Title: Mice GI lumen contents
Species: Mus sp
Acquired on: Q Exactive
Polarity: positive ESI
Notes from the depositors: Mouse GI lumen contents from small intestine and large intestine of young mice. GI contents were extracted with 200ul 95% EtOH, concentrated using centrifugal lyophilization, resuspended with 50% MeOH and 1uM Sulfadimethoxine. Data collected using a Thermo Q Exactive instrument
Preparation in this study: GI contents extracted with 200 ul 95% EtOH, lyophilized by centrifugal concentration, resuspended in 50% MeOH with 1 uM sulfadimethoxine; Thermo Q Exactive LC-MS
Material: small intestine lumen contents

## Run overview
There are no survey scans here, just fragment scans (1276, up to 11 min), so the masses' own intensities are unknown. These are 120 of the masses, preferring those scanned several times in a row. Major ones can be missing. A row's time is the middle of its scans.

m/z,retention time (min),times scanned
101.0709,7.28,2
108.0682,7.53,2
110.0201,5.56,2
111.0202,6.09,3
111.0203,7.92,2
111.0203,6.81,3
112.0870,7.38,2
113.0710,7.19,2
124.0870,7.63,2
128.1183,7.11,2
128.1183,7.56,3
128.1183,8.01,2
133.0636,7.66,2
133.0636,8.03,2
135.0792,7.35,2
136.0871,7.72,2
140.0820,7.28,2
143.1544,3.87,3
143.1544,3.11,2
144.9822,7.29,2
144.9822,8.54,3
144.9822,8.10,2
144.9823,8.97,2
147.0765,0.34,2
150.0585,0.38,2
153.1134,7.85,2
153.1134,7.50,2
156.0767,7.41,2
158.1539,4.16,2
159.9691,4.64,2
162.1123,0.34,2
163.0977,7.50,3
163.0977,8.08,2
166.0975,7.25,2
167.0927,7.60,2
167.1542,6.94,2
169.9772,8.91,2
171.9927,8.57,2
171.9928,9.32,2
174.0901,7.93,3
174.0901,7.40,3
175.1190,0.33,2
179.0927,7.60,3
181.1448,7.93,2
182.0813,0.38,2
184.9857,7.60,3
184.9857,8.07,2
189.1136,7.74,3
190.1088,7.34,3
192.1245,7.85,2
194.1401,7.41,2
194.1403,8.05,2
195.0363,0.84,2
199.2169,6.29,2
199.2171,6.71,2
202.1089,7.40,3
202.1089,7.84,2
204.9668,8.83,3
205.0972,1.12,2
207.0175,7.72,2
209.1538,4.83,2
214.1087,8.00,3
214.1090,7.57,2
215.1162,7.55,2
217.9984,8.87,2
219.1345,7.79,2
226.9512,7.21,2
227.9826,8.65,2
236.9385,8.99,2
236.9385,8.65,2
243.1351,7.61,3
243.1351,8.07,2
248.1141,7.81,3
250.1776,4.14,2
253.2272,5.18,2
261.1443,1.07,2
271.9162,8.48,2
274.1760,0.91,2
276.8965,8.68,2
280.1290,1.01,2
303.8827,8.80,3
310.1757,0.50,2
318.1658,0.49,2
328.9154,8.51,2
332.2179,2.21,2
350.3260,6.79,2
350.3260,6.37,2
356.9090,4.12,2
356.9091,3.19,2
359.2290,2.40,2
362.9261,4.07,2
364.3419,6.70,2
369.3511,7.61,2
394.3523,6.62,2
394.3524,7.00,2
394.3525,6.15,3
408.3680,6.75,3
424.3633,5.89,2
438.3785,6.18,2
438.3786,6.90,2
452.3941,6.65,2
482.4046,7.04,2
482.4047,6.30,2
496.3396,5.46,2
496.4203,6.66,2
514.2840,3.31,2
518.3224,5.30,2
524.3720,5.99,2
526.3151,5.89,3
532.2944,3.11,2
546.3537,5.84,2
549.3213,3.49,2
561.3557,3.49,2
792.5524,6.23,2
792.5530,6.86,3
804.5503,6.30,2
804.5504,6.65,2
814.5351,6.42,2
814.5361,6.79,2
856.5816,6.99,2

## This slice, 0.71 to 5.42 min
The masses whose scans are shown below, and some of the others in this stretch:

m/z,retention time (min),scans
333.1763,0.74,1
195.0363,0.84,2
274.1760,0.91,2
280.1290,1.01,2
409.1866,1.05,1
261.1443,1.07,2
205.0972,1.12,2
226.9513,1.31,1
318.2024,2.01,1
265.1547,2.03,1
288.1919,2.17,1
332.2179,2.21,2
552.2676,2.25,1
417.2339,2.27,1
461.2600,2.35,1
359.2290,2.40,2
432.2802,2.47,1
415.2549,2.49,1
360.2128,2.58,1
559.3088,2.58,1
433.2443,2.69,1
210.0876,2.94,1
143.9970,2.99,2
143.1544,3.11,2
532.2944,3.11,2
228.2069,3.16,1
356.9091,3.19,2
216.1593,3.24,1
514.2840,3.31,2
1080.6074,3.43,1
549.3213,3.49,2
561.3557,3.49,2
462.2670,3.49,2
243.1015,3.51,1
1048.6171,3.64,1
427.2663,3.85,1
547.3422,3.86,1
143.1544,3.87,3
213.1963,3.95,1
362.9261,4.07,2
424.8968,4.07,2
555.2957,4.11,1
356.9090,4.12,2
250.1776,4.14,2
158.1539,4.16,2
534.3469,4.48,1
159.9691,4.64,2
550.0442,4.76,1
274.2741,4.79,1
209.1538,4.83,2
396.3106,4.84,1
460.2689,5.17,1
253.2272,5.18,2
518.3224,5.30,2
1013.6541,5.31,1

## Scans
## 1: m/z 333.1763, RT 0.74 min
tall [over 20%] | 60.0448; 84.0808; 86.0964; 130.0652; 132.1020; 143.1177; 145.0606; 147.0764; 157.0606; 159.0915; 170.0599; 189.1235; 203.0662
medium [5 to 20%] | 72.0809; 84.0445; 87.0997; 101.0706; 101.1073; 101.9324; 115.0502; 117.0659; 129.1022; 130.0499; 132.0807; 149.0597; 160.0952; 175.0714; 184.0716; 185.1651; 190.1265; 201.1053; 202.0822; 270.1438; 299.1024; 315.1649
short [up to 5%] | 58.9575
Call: C13H25N4O6+; most likely C13H24N4O6 as [M+H]+. No structure assigned. Estimated probability 0.97.
Peaks:
  60.0448: C2H6NO+
  72.0809: C4H10N+
  84.0445: C4H6NO+
  84.0808: C5H10N+
  86.0964: C5H12N+
  101.0706: C4H9N2O+
  101.1073: C5H13N2+
  115.0502: C4H7N2O2+
  117.0659: C4H9N2O2+
  129.1022: C6H13N2O+
  130.0499: C5H8NO3+
  130.0652: C9H8N+
  132.0807: C9H10N+
  132.1020: C6H14NO2+
  143.1177: C7H15N2O+ (C6H10N2O5 lost)
  145.0606: C5H9N2O3+ (C8H16N2O3 lost)
  147.0764: C5H11N2O3+ (C8H14N2O3 lost)
  149.0597: C9H9O2+
  157.0606: C6H9N2O3+ (C7H16N2O3 lost)
  159.0915: C10H11N2+
  170.0599: C11H8NO+
  175.0714: C6H11N2O4+ (C7H14N2O2 lost)
  184.0716: C7H10N3O3+ (C6H15NO3 lost)
  185.1651: C10H21N2O+ (C3H4N2O5 lost)
  189.1235: C8H17N2O3+ (C5H8N2O3 lost)
  202.0822: C7H12N3O4+ (C6H13NO2 lost)
  203.0662: C7H11N2O5+ (C6H14N2O lost)
  270.1438: C12H20N3O4+ (CH5NO2 lost)
Ranked candidates for C13H24N4O6 [M+H]+:
  Gly-Ser-Gly-Leu, CC(C)CC(NC(=O)CNC(=O)C(CO)NC(=O)CN)C(=O)O 11%
  CC(C)CC(NC(=O)CNC(=O)CNC(=O)C(N)CO)C(=O)O (in silico) 11%
  CCC(C)C(NC(=O)CNC(=O)CNC(=O)C(N)CO)C(=O)O (in silico) 6%
  not listed 72%

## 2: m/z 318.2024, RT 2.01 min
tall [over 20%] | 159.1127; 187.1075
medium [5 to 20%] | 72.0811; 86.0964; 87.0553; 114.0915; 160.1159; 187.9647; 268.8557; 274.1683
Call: C14H28N3O5+; most likely C14H27N3O5 as [M+H]+. No structure assigned. Estimated probability 0.98. Likely class: Carboxylic acids and derivatives.
Peaks:
  72.0811: C4H10N+
  86.0964: C5H12N+
  87.0553: C3H7N2O+
  114.0915: C6H12NO+
  159.1127: C7H15N2O2+ (C7H13NO3 lost)
  187.1075: C8H15N2O3+ (C6H13NO2 lost)
Ranked candidates for C14H27N3O5 [M+H]+:
  Ser-Val-Leu, CC(C)CC(NC(=O)C(NC(=O)C(N)CO)C(C)C)C(=O)O 15%
  Ser-Val-Ile, CCC(C)C(NC(=O)C(NC(=O)C(N)CO)C(C)C)C(=O)O 12%
  not listed 73%

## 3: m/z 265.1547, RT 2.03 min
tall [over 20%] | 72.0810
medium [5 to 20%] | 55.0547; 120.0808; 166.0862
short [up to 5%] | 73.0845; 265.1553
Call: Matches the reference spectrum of Valylphenylalanine. Formula C14H20N2O3, ion [M+H]+, structure C(c1ccccc1)C(NC(=O)C(N)C(C)C)C(=O)O. Belongs to Carboxylic acids and derivatives.
Peaks:
  55.0547: C4H7+
  72.0810: C4H10N+ valine immonium
  120.0808: C8H10N+ phenylalanine immonium
  166.0862: C9H12NO2+ from *NC(Cc1ccccc1)C(=O)O
  265.1553: C14H21N2O3+ precursor

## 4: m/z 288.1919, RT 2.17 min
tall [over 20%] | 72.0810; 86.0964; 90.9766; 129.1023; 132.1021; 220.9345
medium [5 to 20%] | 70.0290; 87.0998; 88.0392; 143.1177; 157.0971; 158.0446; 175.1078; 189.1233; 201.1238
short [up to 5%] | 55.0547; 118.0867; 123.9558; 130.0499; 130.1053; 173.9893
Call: C13H26N3O4+; most likely C13H25N3O4 as [M+H]+. No structure assigned. Estimated probability 0.96.
Peaks:
  70.0290: C3H4NO+
  72.0810: C4H10N+
  86.0964: C5H12N+
  88.0392: C3H6NO2+
  118.0867: C5H12NO2+ (C8H14N2O2 lost)
  129.1023: C6H13N2O+ (C7H13NO3 lost)
  132.1021: C6H14NO2+ (C7H12N2O2 lost)
  143.1177: C7H15N2O+ (C6H11NO3 lost)
  157.0971: C7H13N2O2+ (C6H13NO2 lost)
  158.0446: C6H8NO4+ (C7H18N2 lost)
  175.1078: C7H15N2O3+ (C6H11NO lost)
  189.1233: C8H17N2O3+ (C5H9NO lost)
  201.1238: C9H17N2O3+ (C4H9NO lost)

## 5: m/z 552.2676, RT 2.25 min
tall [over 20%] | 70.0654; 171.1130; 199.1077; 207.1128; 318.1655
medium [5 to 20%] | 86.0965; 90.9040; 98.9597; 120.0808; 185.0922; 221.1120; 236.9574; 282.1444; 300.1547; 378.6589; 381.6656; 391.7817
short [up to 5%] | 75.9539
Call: C25H38N5O9+; most likely C25H37N5O9 as [M+H]+. No structure assigned. Estimated probability 0.97.
Peaks:
  70.0654: C4H8N+
  86.0965: C5H12N+
  120.0808: C8H10N+
  171.1130: C8H15N2O2+
  185.0922: C8H13N2O3+
  199.1077: C9H15N2O3+
  207.1128: C11H15N2O2+
  282.1444: C13H20N3O4+
  300.1547: C13H22N3O5+
  318.1655: C13H24N3O6+
Ranked candidates for C25H37N5O9 [M+H]+:
  CC(O)C(NC(=O)C(NC(=O)C1CCCN1C(=O)C(Cc1ccccc1)NC(=O)C(N)CO)C(C)O)C(=O)O (in silico) 20%
  not listed 80%

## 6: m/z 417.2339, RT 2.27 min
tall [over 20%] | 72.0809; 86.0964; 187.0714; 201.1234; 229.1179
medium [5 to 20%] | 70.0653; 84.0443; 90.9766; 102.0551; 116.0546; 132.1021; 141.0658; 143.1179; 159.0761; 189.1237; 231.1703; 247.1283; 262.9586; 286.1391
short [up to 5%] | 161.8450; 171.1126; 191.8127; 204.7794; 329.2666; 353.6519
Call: C18H33N4O7+; most likely C18H32N4O7 as [M+H]+. No structure assigned. Estimated probability 0.95.
Peaks:
  70.0653: C4H8N+
  72.0809: C4H10N+
  84.0443: C4H6NO+
  86.0964: C5H12N+
  102.0551: C4H8NO2+
  132.1021: C6H14NO2+
  141.0658: C6H9N2O2+
  143.1179: C7H15N2O+
  159.0761: C6H11N2O3+
  171.1126: C8H15N2O2+
  187.0714: C7H11N2O4+
  189.1237: C8H17N2O3+
  201.1234: C9H17N2O3+
  229.1179: C10H17N2O4+ (C8H16N2O3 lost)
  231.1703: C11H23N2O3+ (C7H10N2O4 lost)
  247.1283: C10H19N2O5+ (C8H14N2O2 lost)
  286.1391: C12H20N3O5+ (C6H13NO2 lost)

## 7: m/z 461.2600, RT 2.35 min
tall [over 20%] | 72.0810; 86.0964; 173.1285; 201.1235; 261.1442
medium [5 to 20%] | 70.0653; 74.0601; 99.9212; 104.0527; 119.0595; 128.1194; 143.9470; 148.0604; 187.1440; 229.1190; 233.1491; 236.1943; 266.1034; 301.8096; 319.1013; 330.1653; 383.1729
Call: C20H37N4O8+; most likely C20H36N4O8 as [M+H]+. No structure assigned. Estimated probability 0.95.
Peaks:
  70.0653: C4H8N+
  72.0810: C4H10N+
  74.0601: C3H8NO+
  86.0964: C5H12N+
  119.0595: C7H7N2+
  148.0604: C5H10NO4+
  173.1285: C8H17N2O2+
  187.1440: C9H19N2O2+
  201.1235: C9H17N2O3+
  229.1190: C10H17N2O4+
  233.1491: C10H21N2O4+
  261.1442: C11H21N2O5+
  330.1653: C14H24N3O6+ (C6H13NO2 lost)

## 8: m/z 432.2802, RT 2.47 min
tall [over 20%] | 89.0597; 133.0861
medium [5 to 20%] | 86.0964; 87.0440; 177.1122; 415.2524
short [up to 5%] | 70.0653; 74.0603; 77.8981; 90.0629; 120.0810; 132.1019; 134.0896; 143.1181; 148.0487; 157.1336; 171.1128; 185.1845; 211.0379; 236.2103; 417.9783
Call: [M+NH4]+ of C18H38O10, probably Nonaethylene glycol, OCCOCCOCCOCCOCCOCCOCCOCCOCCO. Estimated probability 0.85. Likely class: Organooxygen compounds.
Peaks:
  87.0440: C4H7O2+
  89.0597: C4H9O2+ from *CCOCCO
  133.0861: C6H13O3+ from *CCOCCOCCO
  177.1122: C8H17O4+ from *CCOCCOCCOCCO
  415.2524: C18H39O10+ (NH3 lost)
Ranked candidates for C18H38O10 [M+NH4]+:
  Nonaethylene glycol, OCCOCCOCCOCCOCCOCCOCCOCCOCCO 85%
  not listed 15%

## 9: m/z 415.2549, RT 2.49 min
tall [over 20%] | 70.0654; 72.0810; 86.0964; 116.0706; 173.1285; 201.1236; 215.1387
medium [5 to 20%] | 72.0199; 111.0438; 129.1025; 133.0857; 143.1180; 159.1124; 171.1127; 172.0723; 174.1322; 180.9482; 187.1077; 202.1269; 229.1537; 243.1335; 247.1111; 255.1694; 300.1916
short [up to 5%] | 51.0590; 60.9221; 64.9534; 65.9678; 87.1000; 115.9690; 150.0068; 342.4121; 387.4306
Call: Elutes with scan 8, and together they fit one molecule, C18H38O10, as [M+NH4]+ there and [M+H]+ here. Going by this scan only: C19H35N4O6+; most likely C19H34N4O6 as [M+H]+. No structure assigned. Estimated probability 0.98.
Peaks:
  70.0654: C4H8N+
  72.0810: C4H10N+
  86.0964: C5H12N+
  111.0438: C6H7O2+
  116.0706: C5H10NO2+
  129.1025: C6H13N2O+
  133.0857: C6H13O3+
  143.1180: C7H15N2O+
  159.1124: C7H15N2O2+
  171.1127: C8H15N2O2+
  172.0723: C6H10N3O3+
  173.1285: C8H17N2O2+
  187.1077: C8H15N2O3+
  201.1236: C9H17N2O3+
  215.1387: C10H19N2O3+
  229.1537: C11H21N2O3+ (C8H14N2O3 lost)
  243.1335: C11H19N2O4+ (C8H16N2O2 lost)
  255.1694: C13H23N2O3+ (C6H12N2O3 lost)
  300.1916: C14H26N3O4+ (C5H9NO2 lost)
Ranked candidates for C19H34N4O6 [M+H]+:
  CC(C)CC(N)C(=O)NC(CO)C(=O)NC(C(=O)N1CCCC1C(=O)O)C(C)C (in silico) 8%
  CCC(C)C(N)C(=O)NC(CO)C(=O)NC(C(=O)N1CCCC1C(=O)O)C(C)C (in silico) 4%
  not listed 88%

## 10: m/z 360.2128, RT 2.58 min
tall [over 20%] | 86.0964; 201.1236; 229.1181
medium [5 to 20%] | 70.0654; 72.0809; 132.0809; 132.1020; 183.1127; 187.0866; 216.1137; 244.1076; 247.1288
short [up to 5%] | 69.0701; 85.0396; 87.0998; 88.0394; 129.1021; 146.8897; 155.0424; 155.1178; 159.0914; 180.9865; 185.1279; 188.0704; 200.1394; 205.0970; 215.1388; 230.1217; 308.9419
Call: C16H30N3O6+; most likely C16H29N3O6 as [M+H]+. No structure assigned. Estimated probability 0.97.
Peaks:
  70.0654: C4H8N+
  72.0809: C4H10N+
  86.0964: C5H12N+
  132.0809: C9H10N+
  132.1020: C6H14NO2+
  159.0914: C10H11N2+
  183.1127: C9H15N2O2+ (C7H15NO4 lost)
  187.0866: C11H11N2O+
  188.0704: C11H10NO2+
  201.1236: C9H17N2O3+ (C7H13NO3 lost)
  216.1137: C14H16O2+•
  229.1181: C10H17N2O4+ (C6H13NO2 lost)
  244.1076: C13H14N3O2+
  247.1288: C10H19N2O5+ (C6H11NO lost)

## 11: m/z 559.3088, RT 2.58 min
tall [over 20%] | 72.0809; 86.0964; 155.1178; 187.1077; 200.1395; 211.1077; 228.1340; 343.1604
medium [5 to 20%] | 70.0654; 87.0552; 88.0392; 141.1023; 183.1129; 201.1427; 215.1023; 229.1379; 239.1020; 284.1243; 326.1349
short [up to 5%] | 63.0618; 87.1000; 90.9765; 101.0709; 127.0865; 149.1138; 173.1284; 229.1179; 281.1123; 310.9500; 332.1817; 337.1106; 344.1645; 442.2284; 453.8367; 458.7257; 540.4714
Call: C24H43N6O9+; most likely C24H42N6O9 as [M+H]+. No structure assigned. Estimated probability 0.99. Likely class: Polypeptides.
Peaks:
  70.0654: C4H8N+
  72.0809: C4H10N+
  86.0964: C5H12N+
  87.0552: C3H7N2O+
  88.0392: C3H6NO2+
  101.0709: C4H9N2O+
  127.0865: C6H11N2O+
  141.1023: C7H13N2O+
  155.1178: C8H15N2O+
  183.1129: C9H15N2O2+
  187.1077: C8H15N2O3+
  200.1395: C9H18N3O2+
  211.1077: C10H15N2O3+
  215.1023: C9H15N2O4+
  228.1340: C10H18N3O3+
  229.1179: C10H17N2O4+
  239.1020: C11H15N2O4+
  284.1243: C12H18N3O5+
  326.1349: C14H20N3O6+
  343.1604: C14H23N4O6+
Ranked candidates for C24H42N6O9 [M+H]+:
  CC(C)CC(NC(=O)C(N)CC(N)=O)C(=O)NC(CC(=O)O)C(=O)NC(C(=O)NC(C(=O)O)C(C)C)C(C)C (in silico) 18%
  not listed 82%

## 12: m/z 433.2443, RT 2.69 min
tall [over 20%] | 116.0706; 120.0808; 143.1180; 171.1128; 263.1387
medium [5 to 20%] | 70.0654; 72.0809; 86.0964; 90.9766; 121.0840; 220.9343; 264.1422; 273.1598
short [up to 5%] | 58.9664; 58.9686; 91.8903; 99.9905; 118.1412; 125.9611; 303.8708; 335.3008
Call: C22H33N4O5+; most likely C22H32N4O5 as [M+H]+. No structure assigned. Estimated probability 0.97.
Peaks:
  70.0654: C4H8N+
  72.0809: C4H10N+
  86.0964: C5H12N+
  116.0706: C5H10NO2+
  120.0808: C8H10N+
  143.1180: C7H15N2O+
  171.1128: C8H15N2O2+
  263.1387: C14H19N2O3+ (C8H14N2O2 lost)
  273.1598: C16H21N2O2+ (C6H12N2O3 lost)
Ranked candidates for C22H32N4O5 [M+H]+:
  CC(N)C(=O)NC(C(=O)NC(Cc1ccccc1)C(=O)N1CCCC1C(=O)O)C(C)C (in silico) 14%
  not listed 86%

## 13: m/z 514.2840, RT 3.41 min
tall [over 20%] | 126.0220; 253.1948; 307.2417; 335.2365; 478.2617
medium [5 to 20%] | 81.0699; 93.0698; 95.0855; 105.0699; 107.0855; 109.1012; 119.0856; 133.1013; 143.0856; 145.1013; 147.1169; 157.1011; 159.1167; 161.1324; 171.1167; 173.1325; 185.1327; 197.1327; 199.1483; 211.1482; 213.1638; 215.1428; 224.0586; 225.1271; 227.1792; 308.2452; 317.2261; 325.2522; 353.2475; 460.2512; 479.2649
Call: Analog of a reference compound (CC(CCC(=O)NCCS(=O)(=O)O)C1CCC2C3C(=O)CC4CC(O)CCC4(C)C3CC(=O)C12C); mass difference +2.0157, +H2. Ion C26H44NO7S+, neutral C26H43NO7S. Treat the relationship as a lead only.
Peaks:
  81.0699: C6H9+
  93.0698: C7H9+
  95.0855: C7H11+
  105.0699: C8H9+
  107.0855: C8H11+
  109.1012: C8H13+
  119.0856: C9H11+
  126.0220: C2H8NO3S+
  133.1013: C10H13+
  143.0856: C11H11+
  145.1013: C11H13+
  147.1169: C11H15+
  157.1011: C12H13+
  159.1167: C12H15+
  161.1324: C12H17+
  171.1167: C13H15+
  173.1325: C13H17+
  185.1327: C14H17+
  197.1327: C15H17+
  199.1483: C15H19+
  211.1482: C16H19+
  213.1638: C16H21+
  215.1428: C15H19O+
  225.1271: C16H17O+
  253.1948: C19H25+
  307.2417: C23H31+
  325.2522: C23H33O+
  335.2365: C24H31O+
  353.2475: C24H33O2+

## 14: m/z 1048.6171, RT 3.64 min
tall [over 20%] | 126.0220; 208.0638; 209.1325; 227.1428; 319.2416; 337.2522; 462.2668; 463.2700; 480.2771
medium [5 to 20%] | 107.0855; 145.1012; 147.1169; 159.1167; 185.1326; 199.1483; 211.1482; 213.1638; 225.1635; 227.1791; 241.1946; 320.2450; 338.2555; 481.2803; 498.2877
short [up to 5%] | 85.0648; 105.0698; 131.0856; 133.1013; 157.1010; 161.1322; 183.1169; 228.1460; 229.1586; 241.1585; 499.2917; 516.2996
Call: Ion formula C52H94N3O14S2+; adduct and structure open. Another ion of the same compound would help confirm this. Estimated probability 0.98.
Peaks:
  107.0855: C8H11+
  126.0220: C2H8NO3S+
  145.1012: C11H13+
  147.1169: C11H15+
  157.1010: C12H13+
  159.1167: C12H15+
  161.1322: C12H17+
  183.1169: C14H15+
  185.1326: C14H17+
  199.1483: C15H19+
  208.0638: C7H14NO4S+
  211.1482: C16H19+
  213.1638: C16H21+
  225.1635: C17H21+
  227.1428: C16H19O+
  227.1791: C17H23+
  241.1946: C18H25+

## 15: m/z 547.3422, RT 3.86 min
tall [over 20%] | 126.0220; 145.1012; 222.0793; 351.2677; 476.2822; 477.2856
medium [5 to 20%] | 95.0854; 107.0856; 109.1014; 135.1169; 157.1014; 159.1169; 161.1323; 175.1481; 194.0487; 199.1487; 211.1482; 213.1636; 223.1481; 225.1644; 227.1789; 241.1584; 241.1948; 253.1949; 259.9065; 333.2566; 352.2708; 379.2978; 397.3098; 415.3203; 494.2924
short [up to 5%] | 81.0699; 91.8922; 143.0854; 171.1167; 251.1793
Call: C27H51N2O7S+; most likely C27H47NO7S as [M+NH4]+. No structure assigned. Estimated probability 0.88. Likely class: Steroids and steroid derivatives.
Peaks:
  81.0699: C6H9+
  95.0854: C7H11+
  107.0856: C8H11+
  109.1014: C8H13+
  126.0220: C2H8NO3S+
  135.1169: C10H15+
  143.0854: C11H11+
  145.1012: C11H13+
  157.1014: C12H13+
  159.1169: C12H15+
  161.1323: C12H17+
  171.1167: C13H15+
  175.1481: C13H19+
  194.0487: C6H12NO4S+
  199.1487: C15H19+
  211.1482: C16H19+
  213.1636: C16H21+
  222.0793: C8H16NO4S+
  225.1644: C17H21+
  227.1789: C17H23+
  241.1584: C17H21O+
  241.1948: C18H25+
  253.1949: C19H25+
  379.2978: C19H43N2O3S+ (C8H8O4 lost)
  476.2822: C27H42NO4S+
  494.2924: C27H44NO5S+ (2 H2O + NH3 lost)
Ranked candidates for C27H47NO7S [M+NH4]+:
  CC(CCCC(=O)NCCS(=O)(=O)O)C1CCC2C3C(O)CC4CC(O)CCC4(C)C3CC(O)C12C (in silico) 12%
  not listed 88%

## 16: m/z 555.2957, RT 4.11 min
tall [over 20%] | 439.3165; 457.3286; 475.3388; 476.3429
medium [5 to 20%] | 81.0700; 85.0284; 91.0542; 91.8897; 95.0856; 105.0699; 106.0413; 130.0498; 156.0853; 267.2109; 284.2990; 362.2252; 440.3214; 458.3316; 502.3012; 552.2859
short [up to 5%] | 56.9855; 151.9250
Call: C27H48NaO8S+; most likely C27H48O8S as [M+Na]+. No structure assigned. Estimated probability 0.86. Likely class: Steroids and steroid derivatives.
Peaks:
  81.0700: C6H9+
  85.0284: C4H5O2+
  91.0542: C7H7+
  95.0856: C7H11+
  105.0699: C8H9+
  457.3286: C27H46NaO4+ (H2O4S lost)
  475.3388: C27H48NaO5+ (SO3 lost)

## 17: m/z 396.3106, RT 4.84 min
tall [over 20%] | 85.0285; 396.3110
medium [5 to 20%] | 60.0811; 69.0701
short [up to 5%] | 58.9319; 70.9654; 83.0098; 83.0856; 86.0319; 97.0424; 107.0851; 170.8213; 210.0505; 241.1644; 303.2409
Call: Ion formula C23H42NO4+; adduct and structure open. Estimated probability 1.00. Likely class: Fatty Acyls.
Peaks:
  60.0811: C3H10N+
  69.0701: C5H9+
  85.0285: C4H5O2+
  396.3110: C23H42NO4+ precursor

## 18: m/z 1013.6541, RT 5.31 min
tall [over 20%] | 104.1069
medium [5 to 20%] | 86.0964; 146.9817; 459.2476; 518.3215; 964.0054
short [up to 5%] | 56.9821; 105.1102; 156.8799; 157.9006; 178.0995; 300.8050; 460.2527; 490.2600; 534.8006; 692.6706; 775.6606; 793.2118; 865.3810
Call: Ion formula C48H100N2NaO14P2+; adduct and structure open. Estimated probability 0.99. Likely class: Glycerophospholipids.
Peaks:
  86.0964: C5H12N+
  104.1069: C5H14NO+
  146.9817: C2H5NaO4P+
  518.3215: C24H50NNaO7P+

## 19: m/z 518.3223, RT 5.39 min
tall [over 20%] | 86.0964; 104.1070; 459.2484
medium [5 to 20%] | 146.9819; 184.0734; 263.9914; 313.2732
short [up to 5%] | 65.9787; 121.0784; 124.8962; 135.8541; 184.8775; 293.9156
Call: Lipid LPC 16:0 (C24H50NO7P, [M+Na]+), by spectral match.
Peaks:
  86.0964: C5H12N+
  104.1070: C5H14NO+
  146.9819: C2H5NaO4P+
  313.2732: C19H37O3+
  459.2484: C21H41NaO7P+ (C3H9N lost)

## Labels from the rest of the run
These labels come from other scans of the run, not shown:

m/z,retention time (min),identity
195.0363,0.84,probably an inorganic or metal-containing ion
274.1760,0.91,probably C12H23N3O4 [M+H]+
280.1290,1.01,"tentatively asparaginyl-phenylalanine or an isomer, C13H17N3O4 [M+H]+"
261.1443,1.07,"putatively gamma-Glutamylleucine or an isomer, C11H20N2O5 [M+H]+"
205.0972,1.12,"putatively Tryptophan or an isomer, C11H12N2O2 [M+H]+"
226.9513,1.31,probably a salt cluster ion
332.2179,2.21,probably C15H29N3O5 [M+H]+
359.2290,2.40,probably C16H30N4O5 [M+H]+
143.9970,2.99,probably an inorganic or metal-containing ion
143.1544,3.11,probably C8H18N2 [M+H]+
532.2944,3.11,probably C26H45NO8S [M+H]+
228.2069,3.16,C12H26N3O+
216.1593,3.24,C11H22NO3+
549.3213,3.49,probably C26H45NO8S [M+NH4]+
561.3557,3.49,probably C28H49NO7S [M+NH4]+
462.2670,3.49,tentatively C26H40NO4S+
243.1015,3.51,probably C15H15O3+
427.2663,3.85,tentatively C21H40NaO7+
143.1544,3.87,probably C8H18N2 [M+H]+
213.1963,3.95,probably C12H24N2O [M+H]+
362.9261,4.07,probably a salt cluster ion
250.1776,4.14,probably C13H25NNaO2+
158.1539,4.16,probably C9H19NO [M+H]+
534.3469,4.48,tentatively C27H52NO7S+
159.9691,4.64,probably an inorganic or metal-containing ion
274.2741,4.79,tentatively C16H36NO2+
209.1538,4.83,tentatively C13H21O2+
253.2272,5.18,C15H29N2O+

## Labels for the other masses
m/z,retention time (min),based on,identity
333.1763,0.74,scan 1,probably C13H24N4O6 [M+H]+
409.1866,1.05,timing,probably [2M+H]+ of the molecule that gives 205.0972 (putatively Tryptophan or an isomer)
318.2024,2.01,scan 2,probably C14H27N3O5 [M+H]+
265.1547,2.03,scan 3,"putatively Valylphenylalanine, C14H20N2O3 [M+H]+"
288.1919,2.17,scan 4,probably C13H25N3O4 [M+H]+
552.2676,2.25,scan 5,probably C25H37N5O9 [M+H]+
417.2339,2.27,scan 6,probably C18H32N4O7 [M+H]+
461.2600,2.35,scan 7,probably C20H36N4O8 [M+H]+
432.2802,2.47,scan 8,"likely Nonaethylene glycol, C18H38O10 [M+NH4]+, usually a lab contaminant"
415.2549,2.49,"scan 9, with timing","probably C19H34N4O6 [M+H]+, though it may just be [M+H]+ of the molecule that gives 432.2802 (likely Nonaethylene glycol), usually a lab contaminant"
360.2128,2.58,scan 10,probably C16H29N3O6 [M+H]+
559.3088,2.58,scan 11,probably C24H42N6O9 [M+H]+
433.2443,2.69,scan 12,probably C22H32N4O5 [M+H]+
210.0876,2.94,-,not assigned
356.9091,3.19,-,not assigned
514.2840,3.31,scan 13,C26H44NO7S+
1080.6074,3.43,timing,probably [2M+NH4]+ of the molecule that gives 549.3213 (C26H45NO8S)
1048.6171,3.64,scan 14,probably C52H94N3O14S2+
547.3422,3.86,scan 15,probably C27H47NO7S [M+NH4]+
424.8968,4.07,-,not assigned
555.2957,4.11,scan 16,probably C27H48O8S [M+Na]+
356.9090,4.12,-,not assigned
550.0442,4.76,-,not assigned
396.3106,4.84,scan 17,C23H42NO4+
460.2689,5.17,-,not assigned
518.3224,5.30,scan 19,"putatively LPC 16:0, C24H50NO7P [M+Na]+"
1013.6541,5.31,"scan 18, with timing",probably [2M+Na]+ of the molecule that gives 518.3224 (putatively LPC 16:0)

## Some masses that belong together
- At 1.12 min, 2 masses probably come from one molecule, putatively Tryptophan or an isomer (C11H12N2O2): 205.0972 [M+H]+ and 409.1866 [2M+H]+.
- At 3.49 min, 2 masses probably come from one molecule, C26H45NO8S: 549.3213 [M+NH4]+ and 1080.6074 [2M+NH4]+.
- At 5.30 min, 2 masses probably come from one molecule, putatively LPC 16:0 (C24H50NO7P): 518.3224 [M+Na]+ and 1013.6541 [2M+Na]+.